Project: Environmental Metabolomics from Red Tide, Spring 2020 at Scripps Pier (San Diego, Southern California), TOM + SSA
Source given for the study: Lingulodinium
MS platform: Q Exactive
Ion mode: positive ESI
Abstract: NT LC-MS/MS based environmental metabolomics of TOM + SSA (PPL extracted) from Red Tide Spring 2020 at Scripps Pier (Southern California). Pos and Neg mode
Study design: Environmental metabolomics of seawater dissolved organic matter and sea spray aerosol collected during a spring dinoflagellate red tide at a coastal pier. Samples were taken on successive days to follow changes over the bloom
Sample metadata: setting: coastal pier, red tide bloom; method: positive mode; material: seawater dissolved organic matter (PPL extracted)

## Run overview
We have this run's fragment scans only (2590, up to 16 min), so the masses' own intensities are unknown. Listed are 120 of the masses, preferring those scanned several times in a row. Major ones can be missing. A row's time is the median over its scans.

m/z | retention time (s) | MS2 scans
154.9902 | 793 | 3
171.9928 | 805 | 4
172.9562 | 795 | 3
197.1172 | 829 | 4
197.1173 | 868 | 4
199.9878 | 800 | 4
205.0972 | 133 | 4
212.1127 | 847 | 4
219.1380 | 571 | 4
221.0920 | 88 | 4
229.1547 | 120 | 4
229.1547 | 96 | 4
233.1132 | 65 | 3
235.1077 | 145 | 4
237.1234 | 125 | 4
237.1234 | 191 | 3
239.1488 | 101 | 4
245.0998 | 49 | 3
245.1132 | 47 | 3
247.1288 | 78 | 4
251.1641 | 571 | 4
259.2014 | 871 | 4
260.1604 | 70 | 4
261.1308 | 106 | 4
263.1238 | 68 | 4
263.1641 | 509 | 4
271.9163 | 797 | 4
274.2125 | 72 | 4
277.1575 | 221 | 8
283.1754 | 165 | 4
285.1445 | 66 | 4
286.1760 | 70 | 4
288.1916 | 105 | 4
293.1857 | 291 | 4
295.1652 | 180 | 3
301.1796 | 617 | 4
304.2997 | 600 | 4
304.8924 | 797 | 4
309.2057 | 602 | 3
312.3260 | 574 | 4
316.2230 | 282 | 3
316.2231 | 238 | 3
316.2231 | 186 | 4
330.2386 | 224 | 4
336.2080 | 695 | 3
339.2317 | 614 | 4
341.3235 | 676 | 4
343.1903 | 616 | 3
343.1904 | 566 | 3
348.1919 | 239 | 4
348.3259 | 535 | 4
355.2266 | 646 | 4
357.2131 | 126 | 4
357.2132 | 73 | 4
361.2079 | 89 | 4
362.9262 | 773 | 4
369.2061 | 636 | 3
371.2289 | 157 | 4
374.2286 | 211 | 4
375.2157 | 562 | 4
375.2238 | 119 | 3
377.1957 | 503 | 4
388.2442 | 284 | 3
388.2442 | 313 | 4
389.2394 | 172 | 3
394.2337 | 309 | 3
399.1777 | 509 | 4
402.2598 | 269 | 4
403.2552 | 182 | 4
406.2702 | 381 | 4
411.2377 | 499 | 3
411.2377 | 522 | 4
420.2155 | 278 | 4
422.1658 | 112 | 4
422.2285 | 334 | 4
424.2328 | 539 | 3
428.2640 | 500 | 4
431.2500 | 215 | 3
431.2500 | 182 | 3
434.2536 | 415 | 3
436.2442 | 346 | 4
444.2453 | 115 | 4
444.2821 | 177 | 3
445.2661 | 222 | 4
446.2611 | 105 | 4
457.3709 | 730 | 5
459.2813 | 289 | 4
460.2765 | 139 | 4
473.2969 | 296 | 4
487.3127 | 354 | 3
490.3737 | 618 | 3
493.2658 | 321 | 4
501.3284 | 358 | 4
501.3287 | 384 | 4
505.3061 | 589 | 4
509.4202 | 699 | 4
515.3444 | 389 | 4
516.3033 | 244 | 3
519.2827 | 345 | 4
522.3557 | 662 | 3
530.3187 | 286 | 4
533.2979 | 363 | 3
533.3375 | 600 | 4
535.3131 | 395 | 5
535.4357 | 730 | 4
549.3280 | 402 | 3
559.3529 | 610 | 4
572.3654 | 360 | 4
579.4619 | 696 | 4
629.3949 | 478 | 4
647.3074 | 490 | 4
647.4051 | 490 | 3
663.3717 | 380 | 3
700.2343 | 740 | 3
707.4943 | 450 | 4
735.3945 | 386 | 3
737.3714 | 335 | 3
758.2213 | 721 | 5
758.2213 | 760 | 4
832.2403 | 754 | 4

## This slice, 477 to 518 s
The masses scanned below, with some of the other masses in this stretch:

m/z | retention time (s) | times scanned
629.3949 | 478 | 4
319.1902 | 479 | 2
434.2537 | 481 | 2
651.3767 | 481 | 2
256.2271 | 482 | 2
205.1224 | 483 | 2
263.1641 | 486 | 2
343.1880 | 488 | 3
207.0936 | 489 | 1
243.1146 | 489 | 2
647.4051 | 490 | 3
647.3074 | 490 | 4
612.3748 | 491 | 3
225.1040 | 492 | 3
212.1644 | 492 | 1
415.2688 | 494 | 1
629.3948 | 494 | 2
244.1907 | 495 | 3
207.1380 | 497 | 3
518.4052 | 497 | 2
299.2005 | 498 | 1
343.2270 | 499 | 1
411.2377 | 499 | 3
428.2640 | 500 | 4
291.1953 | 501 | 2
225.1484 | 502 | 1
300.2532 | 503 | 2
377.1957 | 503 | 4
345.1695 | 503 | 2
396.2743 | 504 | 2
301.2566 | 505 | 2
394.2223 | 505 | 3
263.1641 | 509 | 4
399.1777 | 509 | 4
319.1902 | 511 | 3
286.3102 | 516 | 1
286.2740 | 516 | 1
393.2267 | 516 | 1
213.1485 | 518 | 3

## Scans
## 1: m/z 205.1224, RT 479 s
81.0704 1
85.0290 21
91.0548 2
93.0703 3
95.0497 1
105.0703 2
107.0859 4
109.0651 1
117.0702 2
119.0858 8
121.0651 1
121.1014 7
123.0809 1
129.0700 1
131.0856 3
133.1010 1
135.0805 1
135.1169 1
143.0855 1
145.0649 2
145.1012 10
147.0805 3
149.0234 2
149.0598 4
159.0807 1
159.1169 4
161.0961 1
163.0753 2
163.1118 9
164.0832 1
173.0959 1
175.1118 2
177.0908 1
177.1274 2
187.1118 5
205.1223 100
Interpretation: Ion formula C13H17O2+; adduct and structure open.
Peaks: m/z 205.1223 C13H17O2+ precursor | m/z 187.1118 C13H15O+ | m/z 177.1274 C12H17O+ | m/z 177.0908 C11H13O2+ | m/z 175.1118 C12H15O+ | m/z 173.0959 C12H13O+ | m/z 163.1118 C11H15O+ | m/z 163.0753 C10H11O2+ | m/z 161.0961 C11H13O+ | m/z 159.1169 C12H15+ | m/z 159.0807 C11H11O+ | m/z 149.0598 C9H9O2+ | m/z 147.0805 C10H11O+ | m/z 145.1012 C11H13+ | m/z 145.0649 C10H9O+ | m/z 143.0855 C11H11+ | m/z 135.1169 C10H15+ | m/z 135.0805 C9H11O+ | m/z 133.1010 C10H13+ | m/z 131.0856 C10H11+ | m/z 121.1014 C9H13+ | m/z 121.0651 C8H9O+ | m/z 119.0858 C9H11+ | m/z 117.0702 C9H9+ | m/z 109.0651 C7H9O+ | m/z 107.0859 C8H11+ | m/z 105.0703 C8H9+ | m/z 93.0703 C7H9+ | m/z 91.0548 C7H7+ | m/z 85.0290 C4H5O2+

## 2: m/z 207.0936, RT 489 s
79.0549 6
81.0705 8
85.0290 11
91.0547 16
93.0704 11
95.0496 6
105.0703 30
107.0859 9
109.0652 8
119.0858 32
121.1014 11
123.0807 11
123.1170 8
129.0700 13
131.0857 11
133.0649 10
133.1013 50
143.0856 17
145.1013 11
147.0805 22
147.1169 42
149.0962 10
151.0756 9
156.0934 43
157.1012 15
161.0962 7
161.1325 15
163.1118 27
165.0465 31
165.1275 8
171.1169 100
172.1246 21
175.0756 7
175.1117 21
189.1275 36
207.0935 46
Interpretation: Best ion formula, uncertain: C13H16Cl+. Another ion of the same compound would help confirm this.
Peaks: m/z 207.0935 C13H16Cl+ precursor | m/z 172.1246 C13H16+• | m/z 171.1169 C13H15+ | m/z 165.0465 C10H10Cl+ | m/z 157.1012 C12H13+ | m/z 147.1169 C11H15+ | m/z 145.1013 C11H13+ | m/z 143.0856 C11H11+ | m/z 133.1013 C10H13+ | m/z 131.0857 C10H11+ | m/z 129.0700 C10H9+ | m/z 123.1170 C9H15+ | m/z 121.1014 C9H13+ | m/z 119.0858 C9H11+ | m/z 107.0859 C8H11+ | m/z 105.0703 C8H9+ | m/z 93.0704 C7H9+ | m/z 91.0547 C7H7+ | m/z 81.0705 C6H9+ | m/z 79.0549 C6H7+

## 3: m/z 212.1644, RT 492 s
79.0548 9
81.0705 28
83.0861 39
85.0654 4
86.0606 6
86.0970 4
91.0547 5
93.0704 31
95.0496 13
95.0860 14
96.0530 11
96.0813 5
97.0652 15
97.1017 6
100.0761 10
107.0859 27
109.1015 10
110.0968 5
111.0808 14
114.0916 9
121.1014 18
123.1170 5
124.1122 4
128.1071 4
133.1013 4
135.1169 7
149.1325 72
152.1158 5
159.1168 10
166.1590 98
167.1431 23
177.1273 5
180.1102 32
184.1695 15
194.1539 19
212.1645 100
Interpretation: Ion formula C12H22NO2+; adduct and structure open.
Peaks: m/z 212.1645 C12H22NO2+ precursor | m/z 194.1539 C12H20NO+ | m/z 184.1695 C11H22NO+ | m/z 177.1273 C12H17O+ | m/z 167.1431 C11H19O+ | m/z 166.1590 C11H20N+ | m/z 159.1168 C12H15+ | m/z 149.1325 C11H17+ | m/z 135.1169 C10H15+ | m/z 123.1170 C9H15+ | m/z 121.1014 C9H13+ | m/z 114.0916 C6H12NO+ | m/z 111.0808 C7H11O+ | m/z 110.0968 C7H12N+ | m/z 109.1015 C8H13+ | m/z 107.0859 C8H11+ | m/z 100.0761 C5H10NO+ | m/z 97.1017 C7H13+ | m/z 97.0652 C6H9O+ | m/z 96.0813 C6H10N+ | m/z 95.0860 C7H11+ | m/z 95.0496 C6H7O+ | m/z 93.0704 C7H9+ | m/z 91.0547 C7H7+ | m/z 86.0606 C4H8NO+ | m/z 83.0861 C6H11+ | m/z 81.0705 C6H9+ | m/z 79.0548 C6H7+

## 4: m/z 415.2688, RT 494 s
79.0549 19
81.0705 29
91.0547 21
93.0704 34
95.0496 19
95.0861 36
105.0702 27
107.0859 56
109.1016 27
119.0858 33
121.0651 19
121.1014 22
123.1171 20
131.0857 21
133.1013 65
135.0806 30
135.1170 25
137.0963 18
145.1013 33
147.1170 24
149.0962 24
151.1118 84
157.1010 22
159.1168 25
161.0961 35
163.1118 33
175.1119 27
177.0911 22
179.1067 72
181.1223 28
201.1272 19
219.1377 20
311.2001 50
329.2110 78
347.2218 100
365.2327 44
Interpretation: By mass alone: 163.1118 C11H15O+, 159.1168 C12H15+, 157.1010 C12H13+, 151.1118 C10H15O+, 149.0962 C10H13O+, 147.1170 C11H15+, 145.1013 C11H13+, 137.0963 C9H13O+, 135.1170 C10H15+, 135.0806 C9H11O+, 133.1013 C10H13+, 131.0857 C10H11+, 123.1171 C9H15+, 121.1014 C9H13+, 121.0651 C8H9O+, 119.0858 C9H11+, 109.1016 C8H13+, 107.0859 C8H11+, 105.0702 C8H9+, 95.0861 C7H11+, 95.0496 C6H7O+, 93.0704 C7H9+, 91.0547 C7H7+. Commonly read as 91.0547 (benzyl or tropylium), though other structures fit.

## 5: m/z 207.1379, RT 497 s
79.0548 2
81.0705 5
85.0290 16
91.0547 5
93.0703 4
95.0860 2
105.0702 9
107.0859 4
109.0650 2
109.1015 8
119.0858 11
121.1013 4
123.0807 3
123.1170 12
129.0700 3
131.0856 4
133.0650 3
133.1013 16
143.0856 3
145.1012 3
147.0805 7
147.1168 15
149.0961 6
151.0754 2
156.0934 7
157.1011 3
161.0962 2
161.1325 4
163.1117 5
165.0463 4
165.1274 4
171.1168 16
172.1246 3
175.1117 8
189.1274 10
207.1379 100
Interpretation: Ion formula C13H19O2+; adduct and structure open.
Peaks: m/z 207.1379 C13H19O2+ precursor | m/z 189.1274 C13H17O+ | m/z 175.1117 C12H15O+ | m/z 172.1246 C13H16+• | m/z 171.1168 C13H15+ | m/z 165.1274 C11H17O+ | m/z 163.1117 C11H15O+ | m/z 161.1325 C12H17+ | m/z 161.0962 C11H13O+ | m/z 157.1011 C12H13+ | m/z 156.0934 C12H12+• | m/z 151.0754 C9H11O2+ | m/z 149.0961 C10H13O+ | m/z 147.1168 C11H15+ | m/z 147.0805 C10H11O+ | m/z 145.1012 C11H13+ | m/z 143.0856 C11H11+ | m/z 133.1013 C10H13+ | m/z 133.0650 C9H9O+ | m/z 131.0856 C10H11+ | m/z 129.0700 C10H9+ | m/z 123.1170 C9H15+ | m/z 123.0807 C8H11O+ | m/z 121.1013 C9H13+ | m/z 119.0858 C9H11+ | m/z 109.1015 C8H13+ | m/z 109.0650 C7H9O+ | m/z 107.0859 C8H11+ | m/z 105.0702 C8H9+ | m/z 95.0860 C7H11+ | m/z 93.0703 C7H9+ | m/z 91.0547 C7H7+ | m/z 85.0290 C4H5O2+ | m/z 81.0705 C6H9+ | m/z 79.0548 C6H7+

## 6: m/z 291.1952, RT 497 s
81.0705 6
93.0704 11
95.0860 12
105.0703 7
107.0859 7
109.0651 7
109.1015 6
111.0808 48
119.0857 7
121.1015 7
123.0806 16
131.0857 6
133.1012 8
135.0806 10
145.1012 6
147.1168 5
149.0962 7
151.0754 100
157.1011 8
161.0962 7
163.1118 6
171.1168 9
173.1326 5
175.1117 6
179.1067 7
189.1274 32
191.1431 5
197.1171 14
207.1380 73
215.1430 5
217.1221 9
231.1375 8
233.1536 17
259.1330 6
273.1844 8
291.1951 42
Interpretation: Ion formula C18H27O3+; adduct and structure open.
Peaks: m/z 291.1951 C18H27O3+ precursor | m/z 273.1844 C18H25O2+ | m/z 233.1536 C15H21O2+ | m/z 231.1375 C15H19O2+ | m/z 217.1221 C14H17O2+ | m/z 215.1430 C15H19O+ | m/z 207.1380 C13H19O2+ | m/z 197.1171 C11H17O3+ | m/z 191.1431 C13H19O+ | m/z 189.1274 C13H17O+ | m/z 179.1067 C11H15O2+ | m/z 175.1117 C12H15O+ | m/z 173.1326 C13H17+ | m/z 171.1168 C13H15+ | m/z 163.1118 C11H15O+ | m/z 161.0962 C11H13O+ | m/z 157.1011 C12H13+ | m/z 151.0754 C9H11O2+ | m/z 149.0962 C10H13O+ | m/z 147.1168 C11H15+ | m/z 145.1012 C11H13+ | m/z 135.0806 C9H11O+ | m/z 133.1012 C10H13+ | m/z 131.0857 C10H11+ | m/z 123.0806 C8H11O+ | m/z 121.1015 C9H13+ | m/z 119.0857 C9H11+ | m/z 111.0808 C7H11O+ | m/z 109.1015 C8H13+ | m/z 109.0651 C7H9O+ | m/z 107.0859 C8H11+ | m/z 105.0703 C8H9+ | m/z 95.0860 C7H11+ | m/z 93.0704 C7H9+ | m/z 81.0705 C6H9+

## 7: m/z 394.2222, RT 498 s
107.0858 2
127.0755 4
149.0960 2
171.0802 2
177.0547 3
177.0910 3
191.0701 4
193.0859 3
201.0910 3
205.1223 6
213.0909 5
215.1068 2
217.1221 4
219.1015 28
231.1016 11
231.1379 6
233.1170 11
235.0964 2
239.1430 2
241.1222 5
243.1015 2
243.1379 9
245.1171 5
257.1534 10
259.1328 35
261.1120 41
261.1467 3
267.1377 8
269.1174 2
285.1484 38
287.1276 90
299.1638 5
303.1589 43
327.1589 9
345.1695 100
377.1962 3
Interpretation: Ion C21H32NO6+, likely [M+NH4]+ of C21H28O6; structure open.
Peaks: m/z 345.1695 C20H25O5+ | m/z 327.1589 C20H23O4+ | m/z 303.1589 C18H23O4+ | m/z 299.1638 C19H23O3+ | m/z 285.1484 C18H21O3+ | m/z 267.1377 C18H19O2+ | m/z 261.1120 C15H17O4+ | m/z 259.1328 C16H19O3+ | m/z 257.1534 C17H21O2+ | m/z 245.1171 C15H17O3+ | m/z 243.1379 C16H19O2+ | m/z 233.1170 C14H17O3+ | m/z 231.1379 C15H19O2+ | m/z 231.1016 C14H15O3+ | m/z 219.1015 C13H15O3+ | m/z 213.0909 C14H13O2+ | m/z 205.1223 C13H17O2+ | m/z 191.0701 C11H11O3+ | m/z 127.0755 C7H11O2+

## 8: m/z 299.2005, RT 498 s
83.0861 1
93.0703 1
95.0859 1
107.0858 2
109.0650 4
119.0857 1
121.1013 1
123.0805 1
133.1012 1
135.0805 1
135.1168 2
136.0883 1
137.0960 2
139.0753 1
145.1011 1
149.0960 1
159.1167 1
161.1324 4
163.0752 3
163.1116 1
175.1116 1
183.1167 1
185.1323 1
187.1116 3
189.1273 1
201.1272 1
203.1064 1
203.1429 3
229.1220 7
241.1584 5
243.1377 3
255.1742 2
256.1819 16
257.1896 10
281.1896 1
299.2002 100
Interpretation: Ion formula C20H27O2+; adduct and structure open.
Peaks: m/z 299.2002 C20H27O2+ precursor | m/z 281.1896 C20H25O+ | m/z 257.1896 C18H25O+ | m/z 256.1819 C18H24O+• | m/z 255.1742 C18H23O+ | m/z 243.1377 C16H19O2+ | m/z 241.1584 C17H21O+ | m/z 229.1220 C15H17O2+ | m/z 203.1429 C14H19O+ | m/z 203.1064 C13H15O2+ | m/z 201.1272 C14H17O+ | m/z 189.1273 C13H17O+ | m/z 187.1116 C13H15O+ | m/z 185.1323 C14H17+ | m/z 183.1167 C14H15+ | m/z 175.1116 C12H15O+ | m/z 163.1116 C11H15O+ | m/z 163.0752 C10H11O2+ | m/z 161.1324 C12H17+ | m/z 159.1167 C12H15+ | m/z 149.0960 C10H13O+ | m/z 145.1011 C11H13+ | m/z 139.0753 C8H11O2+ | m/z 137.0960 C9H13O+ | m/z 135.1168 C10H15+ | m/z 135.0805 C9H11O+ | m/z 133.1012 C10H13+ | m/z 123.0805 C8H11O+ | m/z 121.1013 C9H13+ | m/z 119.0857 C9H11+ | m/z 109.0650 C7H9O+ | m/z 107.0858 C8H11+ | m/z 95.0859 C7H11+ | m/z 93.0703 C7H9+ | m/z 83.0861 C6H11+

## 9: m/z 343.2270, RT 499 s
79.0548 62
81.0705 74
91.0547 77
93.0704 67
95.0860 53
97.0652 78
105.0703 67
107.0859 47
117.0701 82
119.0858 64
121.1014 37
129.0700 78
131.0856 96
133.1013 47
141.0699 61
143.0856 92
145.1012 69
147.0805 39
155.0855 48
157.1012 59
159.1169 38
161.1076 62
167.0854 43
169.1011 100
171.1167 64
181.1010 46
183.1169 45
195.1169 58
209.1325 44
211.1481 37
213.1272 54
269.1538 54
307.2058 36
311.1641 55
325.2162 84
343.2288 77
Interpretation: Ion formula C22H31O3+; adduct and structure open.
Peaks: m/z 343.2288 C22H31O3+ precursor | m/z 325.2162 C22H29O2+ | m/z 307.2058 C22H27O+ | m/z 269.1538 C18H21O2+ | m/z 213.1272 C15H17O+ | m/z 211.1481 C16H19+ | m/z 209.1325 C16H17+ | m/z 195.1169 C15H15+ | m/z 183.1169 C14H15+ | m/z 181.1010 C14H13+ | m/z 171.1167 C13H15+ | m/z 169.1011 C13H13+ | m/z 167.0854 C13H11+ | m/z 159.1169 C12H15+ | m/z 157.1012 C12H13+ | m/z 155.0855 C12H11+ | m/z 147.0805 C10H11O+ | m/z 145.1012 C11H13+ | m/z 143.0856 C11H11+ | m/z 141.0699 C11H9+ | m/z 133.1013 C10H13+ | m/z 131.0856 C10H11+ | m/z 129.0700 C10H9+ | m/z 121.1014 C9H13+ | m/z 119.0858 C9H11+ | m/z 117.0701 C9H9+ | m/z 107.0859 C8H11+ | m/z 105.0703 C8H9+ | m/z 97.0652 C6H9O+ | m/z 95.0860 C7H11+ | m/z 93.0704 C7H9+ | m/z 91.0547 C7H7+ | m/z 81.0705 C6H9+ | m/z 79.0548 C6H7+

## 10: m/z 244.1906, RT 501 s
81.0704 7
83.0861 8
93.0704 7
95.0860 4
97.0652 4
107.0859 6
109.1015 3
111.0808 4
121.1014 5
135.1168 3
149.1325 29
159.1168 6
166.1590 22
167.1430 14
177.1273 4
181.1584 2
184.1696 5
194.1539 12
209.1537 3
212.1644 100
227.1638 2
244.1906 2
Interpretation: Ion C13H26NO3+, likely [M+H]+ of C13H25NO3; structure open.
Peaks: m/z 244.1906 C13H26NO3+ precursor | m/z 212.1644 C12H22NO2+ | m/z 194.1539 C12H20NO+ | m/z 184.1696 C11H22NO+ | m/z 167.1430 C11H19O+ | m/z 166.1590 C11H20N+ | m/z 159.1168 C12H15+ | m/z 149.1325 C11H17+ | m/z 121.1014 C9H13+ | m/z 107.0859 C8H11+ | m/z 97.0652 C6H9O+ | m/z 93.0704 C7H9+ | m/z 83.0861 C6H11+ | m/z 81.0704 C6H9+

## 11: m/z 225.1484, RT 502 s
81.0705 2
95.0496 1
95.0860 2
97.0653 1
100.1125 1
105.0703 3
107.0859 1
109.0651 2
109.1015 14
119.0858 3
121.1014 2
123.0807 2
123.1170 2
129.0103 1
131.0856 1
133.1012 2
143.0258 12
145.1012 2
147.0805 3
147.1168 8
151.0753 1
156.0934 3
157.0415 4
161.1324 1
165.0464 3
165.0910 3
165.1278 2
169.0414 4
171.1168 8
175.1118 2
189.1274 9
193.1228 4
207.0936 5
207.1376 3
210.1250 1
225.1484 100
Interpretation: Ion C13H21O3+, likely [M+H]+ of C13H20O3; structure open.
Peaks: m/z 225.1484 C13H21O3+ precursor | m/z 207.1376 C13H19O2+ | m/z 193.1228 C12H17O2+ | m/z 189.1274 C13H17O+ | m/z 175.1118 C12H15O+ | m/z 171.1168 C13H15+ | m/z 165.1278 C11H17O+ | m/z 165.0910 C10H13O2+ | m/z 161.1324 C12H17+ | m/z 156.0934 C12H12+• | m/z 151.0753 C9H11O2+ | m/z 147.1168 C11H15+ | m/z 147.0805 C10H11O+ | m/z 145.1012 C11H13+ | m/z 133.1012 C10H13+ | m/z 131.0856 C10H11+ | m/z 123.1170 C9H15+ | m/z 123.0807 C8H11O+ | m/z 121.1014 C9H13+ | m/z 119.0858 C9H11+ | m/z 109.1015 C8H13+ | m/z 109.0651 C7H9O+ | m/z 107.0859 C8H11+ | m/z 105.0703 C8H9+ | m/z 97.0653 C6H9O+ | m/z 95.0860 C7H11+ | m/z 95.0496 C6H7O+ | m/z 81.0705 C6H9+

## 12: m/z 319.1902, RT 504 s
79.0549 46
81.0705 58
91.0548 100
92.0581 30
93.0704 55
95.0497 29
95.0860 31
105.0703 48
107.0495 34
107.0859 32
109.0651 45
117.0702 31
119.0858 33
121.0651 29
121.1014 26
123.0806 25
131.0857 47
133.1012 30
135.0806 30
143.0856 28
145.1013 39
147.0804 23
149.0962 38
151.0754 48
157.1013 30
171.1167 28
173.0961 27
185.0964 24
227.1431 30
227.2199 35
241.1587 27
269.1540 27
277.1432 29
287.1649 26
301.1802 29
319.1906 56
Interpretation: Ion C19H27O4+, likely [M+H]+ of C19H26O4; structure open.
Peaks: m/z 319.1906 C19H27O4+ precursor | m/z 301.1802 C19H25O3+ | m/z 287.1649 C18H23O3+ | m/z 277.1432 C16H21O4+ | m/z 269.1540 C18H21O2+ | m/z 241.1587 C17H21O+ | m/z 227.1431 C16H19O+ | m/z 185.0964 C13H13O+ | m/z 173.0961 C12H13O+ | m/z 171.1167 C13H15+ | m/z 157.1013 C12H13+ | m/z 151.0754 C9H11O2+ | m/z 149.0962 C10H13O+ | m/z 147.0804 C10H11O+ | m/z 145.1013 C11H13+ | m/z 143.0856 C11H11+ | m/z 135.0806 C9H11O+ | m/z 133.1012 C10H13+ | m/z 131.0857 C10H11+ | m/z 123.0806 C8H11O+ | m/z 121.1014 C9H13+ | m/z 121.0651 C8H9O+ | m/z 119.0858 C9H11+ | m/z 117.0702 C9H9+ | m/z 109.0651 C7H9O+ | m/z 107.0859 C8H11+ | m/z 107.0495 C7H7O+ | m/z 105.0703 C8H9+ | m/z 95.0860 C7H11+ | m/z 95.0497 C6H7O+ | m/z 93.0704 C7H9+ | m/z 91.0548 C7H7+ | m/z 81.0705 C6H9+ | m/z 79.0549 C6H7+

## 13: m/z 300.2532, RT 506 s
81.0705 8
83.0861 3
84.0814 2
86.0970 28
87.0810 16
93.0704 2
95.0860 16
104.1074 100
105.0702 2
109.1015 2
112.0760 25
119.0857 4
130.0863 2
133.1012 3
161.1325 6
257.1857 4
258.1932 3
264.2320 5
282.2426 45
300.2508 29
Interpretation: Ion C17H34NO3+, likely [M+H]+ of C17H33NO3; structure open.
Peaks: m/z 300.2508 C17H34NO3+ precursor | m/z 282.2426 C17H32NO2+ | m/z 264.2320 C17H30NO+ | m/z 161.1325 C12H17+ | m/z 112.0760 C6H10NO+ | m/z 104.1074 C5H14NO+ | m/z 95.0860 C7H11+ | m/z 87.0810 C5H11O+ | m/z 86.0970 C5H12N+ | m/z 81.0705 C6H9+

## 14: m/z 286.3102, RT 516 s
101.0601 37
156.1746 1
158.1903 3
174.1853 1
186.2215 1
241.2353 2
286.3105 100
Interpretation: Best ion formula, uncertain: C18H40NO+.

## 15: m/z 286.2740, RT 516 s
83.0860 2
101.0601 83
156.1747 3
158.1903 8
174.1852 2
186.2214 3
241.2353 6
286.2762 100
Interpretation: Ion C17H36NO2+, likely [M]+ of C17H36NO2; structure open. Class: Fatty Acyls.
Peaks: m/z 286.2762 C17H36NO2+ precursor | m/z 186.2214 C12H28N+ | m/z 158.1903 C10H24N+ | m/z 101.0601 C5H9O2+
Candidates for C17H36NO2 [M]+, with the chance of each: CCCCCCCCCC[N+](C)(C)CCCCC(=O)O (in silico), p=0.19 | not listed, p=0.81

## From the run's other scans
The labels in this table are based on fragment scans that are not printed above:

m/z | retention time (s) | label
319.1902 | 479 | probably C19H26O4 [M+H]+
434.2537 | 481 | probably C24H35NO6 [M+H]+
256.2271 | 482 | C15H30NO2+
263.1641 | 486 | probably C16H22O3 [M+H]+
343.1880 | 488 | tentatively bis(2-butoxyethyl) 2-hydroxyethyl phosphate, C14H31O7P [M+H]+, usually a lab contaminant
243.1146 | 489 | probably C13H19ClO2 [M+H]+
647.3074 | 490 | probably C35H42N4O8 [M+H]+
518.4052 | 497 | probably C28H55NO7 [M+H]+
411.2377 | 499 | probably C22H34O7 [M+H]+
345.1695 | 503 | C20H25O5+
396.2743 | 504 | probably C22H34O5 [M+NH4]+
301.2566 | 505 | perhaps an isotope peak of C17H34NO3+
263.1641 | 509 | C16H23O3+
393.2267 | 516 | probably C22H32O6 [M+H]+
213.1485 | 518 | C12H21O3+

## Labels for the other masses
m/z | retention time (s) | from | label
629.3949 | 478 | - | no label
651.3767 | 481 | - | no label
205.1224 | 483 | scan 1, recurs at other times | C13H17O2+ (perhaps background, or a peak's tail)
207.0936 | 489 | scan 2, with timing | probably [M+H-2H2O]+ of the molecule that gives 243.1146 (C13H19ClO2)
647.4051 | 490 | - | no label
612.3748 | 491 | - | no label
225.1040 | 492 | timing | probably [M+H-H2O]+ of the molecule that gives 243.1146 (C13H19ClO2)
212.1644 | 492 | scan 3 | C12H22NO2+
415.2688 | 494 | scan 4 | no label
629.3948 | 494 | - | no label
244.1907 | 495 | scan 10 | probably C13H25NO3 [M+H]+
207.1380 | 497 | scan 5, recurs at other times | C13H19O2+ (perhaps background, or a peak's tail)
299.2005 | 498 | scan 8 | C20H27O2+
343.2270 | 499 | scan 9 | C22H31O3+
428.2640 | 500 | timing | probably [M+NH4]+ of the molecule that gives 411.2377 (C22H34O7)
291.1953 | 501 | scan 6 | C18H27O3+
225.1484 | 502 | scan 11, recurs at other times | probably C13H20O3 [M+H]+ (perhaps background, or a peak's tail)
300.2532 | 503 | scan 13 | probably C17H33NO3 [M+H]+
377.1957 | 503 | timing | probably [M+H]+ of the molecule that gives 394.2223 (C21H28O6)
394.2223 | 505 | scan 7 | probably C21H28O6 [M+NH4]+
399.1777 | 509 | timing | probably [M+Na]+ of the molecule that gives 394.2223 (C21H28O6)
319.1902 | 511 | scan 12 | probably C19H26O4 [M+H]+
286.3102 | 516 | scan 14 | tentatively C18H40NO+
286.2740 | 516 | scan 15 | probably C17H36NO2 [M]+

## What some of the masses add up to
- At 489 s, 3 masses probably come from one molecule, C13H19ClO2: 243.1146 [M+H]+, 225.1040 [M+H-H2O]+ and 207.0936 [M+H-2H2O]+.
- At 499 s, 2 masses probably come from one molecule, C22H34O7: 411.2377 [M+H]+ and 428.2640 [M+NH4]+.
- At 505 s, 3 masses probably come from one molecule, C21H28O6: 394.2223 [M+NH4]+, 377.1957 [M+H]+ and 399.1777 [M+Na]+.